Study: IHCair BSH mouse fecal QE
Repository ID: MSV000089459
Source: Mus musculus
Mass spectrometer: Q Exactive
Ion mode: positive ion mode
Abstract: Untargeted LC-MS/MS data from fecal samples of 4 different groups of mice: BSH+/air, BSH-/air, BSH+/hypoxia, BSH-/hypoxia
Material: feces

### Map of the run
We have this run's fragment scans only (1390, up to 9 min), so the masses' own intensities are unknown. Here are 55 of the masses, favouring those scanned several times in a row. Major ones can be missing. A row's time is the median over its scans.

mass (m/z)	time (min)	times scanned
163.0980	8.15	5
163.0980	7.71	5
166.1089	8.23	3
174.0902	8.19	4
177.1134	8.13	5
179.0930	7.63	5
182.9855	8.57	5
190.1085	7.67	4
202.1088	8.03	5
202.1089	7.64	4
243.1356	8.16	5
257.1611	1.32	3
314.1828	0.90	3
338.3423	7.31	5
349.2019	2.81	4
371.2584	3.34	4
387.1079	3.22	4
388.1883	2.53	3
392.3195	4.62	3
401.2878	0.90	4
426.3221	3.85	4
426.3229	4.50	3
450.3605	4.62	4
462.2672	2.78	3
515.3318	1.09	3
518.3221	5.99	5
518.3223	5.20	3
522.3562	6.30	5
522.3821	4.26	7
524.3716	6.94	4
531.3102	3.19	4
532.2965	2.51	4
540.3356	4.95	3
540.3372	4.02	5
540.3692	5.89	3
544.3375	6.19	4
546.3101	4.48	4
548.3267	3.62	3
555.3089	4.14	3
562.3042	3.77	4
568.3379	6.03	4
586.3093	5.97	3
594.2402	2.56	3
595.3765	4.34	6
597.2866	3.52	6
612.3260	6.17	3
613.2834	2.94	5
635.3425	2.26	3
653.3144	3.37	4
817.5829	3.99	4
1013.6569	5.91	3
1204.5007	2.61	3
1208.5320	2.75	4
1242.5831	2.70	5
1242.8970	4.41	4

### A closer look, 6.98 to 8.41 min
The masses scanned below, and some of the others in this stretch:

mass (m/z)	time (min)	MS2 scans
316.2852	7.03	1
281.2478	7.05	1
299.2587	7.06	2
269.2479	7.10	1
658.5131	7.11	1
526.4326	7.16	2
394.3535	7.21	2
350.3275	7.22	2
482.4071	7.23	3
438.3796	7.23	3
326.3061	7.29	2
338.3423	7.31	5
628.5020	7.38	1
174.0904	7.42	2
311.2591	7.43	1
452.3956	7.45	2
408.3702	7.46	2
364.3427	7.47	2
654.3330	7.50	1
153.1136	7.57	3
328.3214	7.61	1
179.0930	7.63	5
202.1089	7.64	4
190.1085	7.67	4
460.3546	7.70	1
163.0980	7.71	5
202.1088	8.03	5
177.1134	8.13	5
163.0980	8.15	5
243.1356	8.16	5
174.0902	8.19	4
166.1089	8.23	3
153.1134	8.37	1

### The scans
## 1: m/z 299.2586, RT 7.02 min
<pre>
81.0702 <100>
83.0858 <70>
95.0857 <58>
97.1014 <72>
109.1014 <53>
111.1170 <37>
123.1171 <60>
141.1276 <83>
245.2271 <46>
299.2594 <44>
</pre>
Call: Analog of FA 18:2; mass difference +18.0106, +H2O. Ion formula C18H35O3+. Reads as water added: a hydrated form, or a less dehydrated ion of the same compound. The formula is firmer than the structure.
Peak assignments:
m/z 299.2594 C18H35O3+ (precursor)
m/z 245.2271 C18H29+ (loss of 3 H2O)
m/z 141.1276 C9H17O+
m/z 123.1171 C9H15+
m/z 111.1170 C8H15+
m/z 109.1014 C8H13+
m/z 97.1014 C7H13+
m/z 95.0857 C7H11+
m/z 83.0858 C6H11+
m/z 81.0702 C6H9+

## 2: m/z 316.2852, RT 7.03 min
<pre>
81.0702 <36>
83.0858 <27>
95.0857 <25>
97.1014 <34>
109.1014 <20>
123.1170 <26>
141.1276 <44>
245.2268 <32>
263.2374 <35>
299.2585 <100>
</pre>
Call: Composition C18H38NO3+; not identified further. Estimated probability 1.00.
Peak assignments:
m/z 299.2585 C18H35O3+ (loss of NH3)
m/z 263.2374 C18H31O+ (loss of 2 H2O + NH3)
m/z 245.2268 C18H29+
m/z 141.1276 C9H17O+
m/z 123.1170 C9H15+
m/z 109.1014 C8H13+
m/z 97.1014 C7H13+
m/z 95.0857 C7H11+
m/z 83.0858 C6H11+
m/z 81.0702 C6H9+

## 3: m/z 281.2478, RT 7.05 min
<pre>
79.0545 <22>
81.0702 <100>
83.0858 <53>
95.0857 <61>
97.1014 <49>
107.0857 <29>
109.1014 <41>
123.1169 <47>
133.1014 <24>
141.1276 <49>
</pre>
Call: Composition C18H33O2+; not identified further. Estimated probability 1.00.
Peak assignments:
m/z 141.1276 C9H17O+
m/z 133.1014 C10H13+
m/z 123.1169 C9H15+
m/z 109.1014 C8H13+
m/z 107.0857 C8H11+
m/z 97.1014 C7H13+
m/z 95.0857 C7H11+
m/z 83.0858 C6H11+
m/z 81.0702 C6H9+
m/z 79.0545 C6H7+

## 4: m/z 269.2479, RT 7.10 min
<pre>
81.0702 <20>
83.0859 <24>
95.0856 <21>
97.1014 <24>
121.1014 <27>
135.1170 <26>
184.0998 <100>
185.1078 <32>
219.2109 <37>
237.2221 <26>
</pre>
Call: Composition C17H33O2+; not identified further. Estimated probability 1.00. Likely class: Fatty Acyls.
Peak assignments:
m/z 237.2221 C16H29O+ (loss of CH4O)
m/z 219.2109 C16H27+
m/z 135.1170 C10H15+
m/z 121.1014 C9H13+
m/z 97.1014 C7H13+
m/z 95.0856 C7H11+
m/z 83.0859 C6H11+
m/z 81.0702 C6H9+

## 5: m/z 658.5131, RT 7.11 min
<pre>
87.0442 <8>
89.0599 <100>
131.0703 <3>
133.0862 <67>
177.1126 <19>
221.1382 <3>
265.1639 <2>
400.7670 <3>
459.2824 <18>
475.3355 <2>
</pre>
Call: C33H72NO11+; most likely C33H68O11 as [M+NH4]+. No structure assigned. Estimated probability 0.78.
Peak assignments:
m/z 459.2824 C20H43O11+
m/z 177.1126 C8H17O4+
m/z 133.0862 C6H13O3+
m/z 89.0599 C4H9O2+
m/z 87.0442 C4H7O2+
Structure candidates for C33H68O11 [M+NH4]+, most likely first:
C13-Alcohol-10-ethoxylate, CCCCCCCCCCCCCOCCOCCOCCOCCOCCOCCOCCOCCOCCOCCO: 23%
CCCCCCCCCCCC(C)OCCOCCOCCOCCOCCOCCOCCOCCOCCOCCO: 20%
CC(C)CCCCCCCCCCOCCOCCOCCOCCOCCOCCOCCOCCOCCOCCO: 5%
other: 52%

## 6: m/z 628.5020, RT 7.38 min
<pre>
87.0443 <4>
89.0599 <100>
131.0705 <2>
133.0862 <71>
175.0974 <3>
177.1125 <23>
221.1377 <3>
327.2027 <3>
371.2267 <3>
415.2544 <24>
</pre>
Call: Tentatively CCCCCCCCCCCCCCOCCOCCOCCOCCOCCOCCOCCOCCOCCO or a related isomer (C32H66O10, [M+NH4]+). Estimated probability 0.66.
Peak assignments:
m/z 415.2544 C18H39O10+
m/z 177.1125 C8H17O4+
m/z 133.0862 C6H13O3+
m/z 89.0599 C4H9O2+
m/z 87.0443 C4H7O2+

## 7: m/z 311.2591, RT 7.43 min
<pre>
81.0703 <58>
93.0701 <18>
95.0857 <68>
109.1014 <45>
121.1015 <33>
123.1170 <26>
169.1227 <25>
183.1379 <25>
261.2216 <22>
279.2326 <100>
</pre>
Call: Likely the lipid FA 18:2;O methyl ester (C19H34O3, [M+H]+). Estimated probability 0.80.
Peak assignments:
m/z 279.2326 C18H31O2+ (loss of CH4O)
m/z 261.2216 C18H29O+
m/z 183.1379 C11H19O2+
m/z 169.1227 C10H17O2+
m/z 123.1170 C9H15+
m/z 121.1015 C9H13+
m/z 109.1014 C8H13+
m/z 95.0857 C7H11+
m/z 93.0701 C7H9+
m/z 81.0703 C6H9+

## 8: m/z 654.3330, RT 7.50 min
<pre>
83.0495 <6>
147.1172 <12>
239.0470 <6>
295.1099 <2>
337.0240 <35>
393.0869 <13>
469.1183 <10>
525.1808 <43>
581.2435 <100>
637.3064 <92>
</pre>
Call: [M+NH4]+ of C33H50O8P2; best candidate, uncertain: CC(C)(C)c1ccc(OP2(=O)OCC3(CO2)COP(=O)(Oc2ccc(C(C)(C)C)cc2C(C)(C)C)OC3)c(C(C)(C)C)c1. Estimated probability 0.66.
Peak assignments:
m/z 637.3064 C33H51O8P2+ (loss of NH3)
m/z 581.2435 C29H43O8P2+ (loss of C4H11N)
m/z 525.1808 C25H35O8P2+
m/z 469.1183 C21H27O8P2+
m/z 393.0869 C15H23O8P2+
m/z 337.0240 C11H15O8P2+
m/z 239.0470 C11H12O4P+
m/z 147.1172 C11H15+
m/z 83.0495 C5H7O+
Structure candidates for C33H50O8P2 [M+NH4]+, most likely first:
CC(C)(C)c1ccc(OP2(=O)OCC3(CO2)COP(=O)(Oc2ccc(C(C)(C)C)cc2C(C)(C)C)OC3)c(C(C)(C)C)c1: 66%
other: 34%

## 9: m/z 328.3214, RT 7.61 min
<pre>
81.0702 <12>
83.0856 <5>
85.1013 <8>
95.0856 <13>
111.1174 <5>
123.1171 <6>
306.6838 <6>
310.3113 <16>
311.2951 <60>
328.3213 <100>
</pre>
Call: [M+H]+ of C20H41NO2; probably NAE 18:0, CCCCCCCCCCCCCCCCCC(=O)NCCO or a near isomer. Estimated probability 0.80.
Peak assignments:
m/z 328.3213 C20H42NO2+ (precursor)
m/z 311.2951 C20H39O2+ (loss of NH3)
m/z 310.3113 C20H40NO+ (loss of H2O)
m/z 123.1171 C9H15+
m/z 111.1174 C8H15+
m/z 95.0856 C7H11+
m/z 85.1013 C6H13+
m/z 83.0856 C6H11+
m/z 81.0702 C6H9+

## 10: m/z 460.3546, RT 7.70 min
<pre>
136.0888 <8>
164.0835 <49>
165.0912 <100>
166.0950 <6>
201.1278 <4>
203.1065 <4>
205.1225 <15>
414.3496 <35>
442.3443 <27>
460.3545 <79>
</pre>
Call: Losses from the precursor: H2O to 442.3443, CH2O2 to 414.3496. Tentative formulas, best first: C27H46N3O3+ 0.62; C25H51NO4P+ 0.37. Top candidate: [M+H]+ of C27H45N3O3. If C27H46N3O3+: assigned ions: 442.3443 C27H44N3O2+, 414.3496 C26H44N3O+, 205.1225 C13H17O2+, 165.0912 C10H13O2+.

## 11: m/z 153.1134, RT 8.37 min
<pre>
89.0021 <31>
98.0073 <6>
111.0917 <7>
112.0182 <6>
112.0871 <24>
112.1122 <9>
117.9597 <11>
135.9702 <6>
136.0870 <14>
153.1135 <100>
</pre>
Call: Composition C7H13N4+; not identified further.

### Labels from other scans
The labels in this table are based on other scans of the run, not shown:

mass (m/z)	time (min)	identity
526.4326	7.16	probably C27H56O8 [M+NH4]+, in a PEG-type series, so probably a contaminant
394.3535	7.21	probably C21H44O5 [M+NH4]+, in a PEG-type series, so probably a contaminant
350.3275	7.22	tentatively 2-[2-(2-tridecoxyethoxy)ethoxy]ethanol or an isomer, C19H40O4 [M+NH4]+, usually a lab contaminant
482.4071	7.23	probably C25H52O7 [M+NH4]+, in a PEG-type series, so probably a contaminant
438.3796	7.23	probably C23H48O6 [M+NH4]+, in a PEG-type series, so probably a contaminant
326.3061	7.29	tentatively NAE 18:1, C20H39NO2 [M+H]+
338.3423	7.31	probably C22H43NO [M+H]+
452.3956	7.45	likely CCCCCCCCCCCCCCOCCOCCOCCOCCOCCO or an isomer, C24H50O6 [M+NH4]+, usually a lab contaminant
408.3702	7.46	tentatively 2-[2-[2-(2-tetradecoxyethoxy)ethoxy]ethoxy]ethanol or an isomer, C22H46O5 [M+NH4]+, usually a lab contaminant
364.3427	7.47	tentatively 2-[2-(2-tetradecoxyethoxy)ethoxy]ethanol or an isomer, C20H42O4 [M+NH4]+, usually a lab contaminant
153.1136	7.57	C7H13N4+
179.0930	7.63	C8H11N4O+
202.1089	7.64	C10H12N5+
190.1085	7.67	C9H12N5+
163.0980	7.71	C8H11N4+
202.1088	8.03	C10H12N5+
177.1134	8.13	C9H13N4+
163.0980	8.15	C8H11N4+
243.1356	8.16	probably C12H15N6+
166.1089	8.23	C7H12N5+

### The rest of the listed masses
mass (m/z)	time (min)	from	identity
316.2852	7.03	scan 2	C18H38NO3+
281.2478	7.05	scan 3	C18H33O2+
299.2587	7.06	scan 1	C18H35O3+
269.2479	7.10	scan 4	C17H33O2+
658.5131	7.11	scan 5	probably C33H68O11 [M+NH4]+
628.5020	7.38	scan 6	tentatively CCCCCCCCCCCCCCOCCOCCOCCOCCOCCOCCOCCOCCOCCO or an isomer, C32H66O10 [M+NH4]+, usually a lab contaminant
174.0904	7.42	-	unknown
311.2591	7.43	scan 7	likely FA 18:2;O methyl ester, C19H34O3 [M+H]+
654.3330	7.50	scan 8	tentatively CC(C)(C)c1ccc(OP2(=O)OCC3(CO2)COP(=O)(Oc2ccc(C(C)(C)C)cc2C(C)(C)C)OC3)c(C(C)(C)C)c1, C33H50O8P2 [M+NH4]+, usually a lab contaminant
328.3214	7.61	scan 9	likely NAE 18:0 or an isomer, C20H41NO2 [M+H]+
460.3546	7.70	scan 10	unknown
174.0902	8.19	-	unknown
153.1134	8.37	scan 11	probably C7H13N4+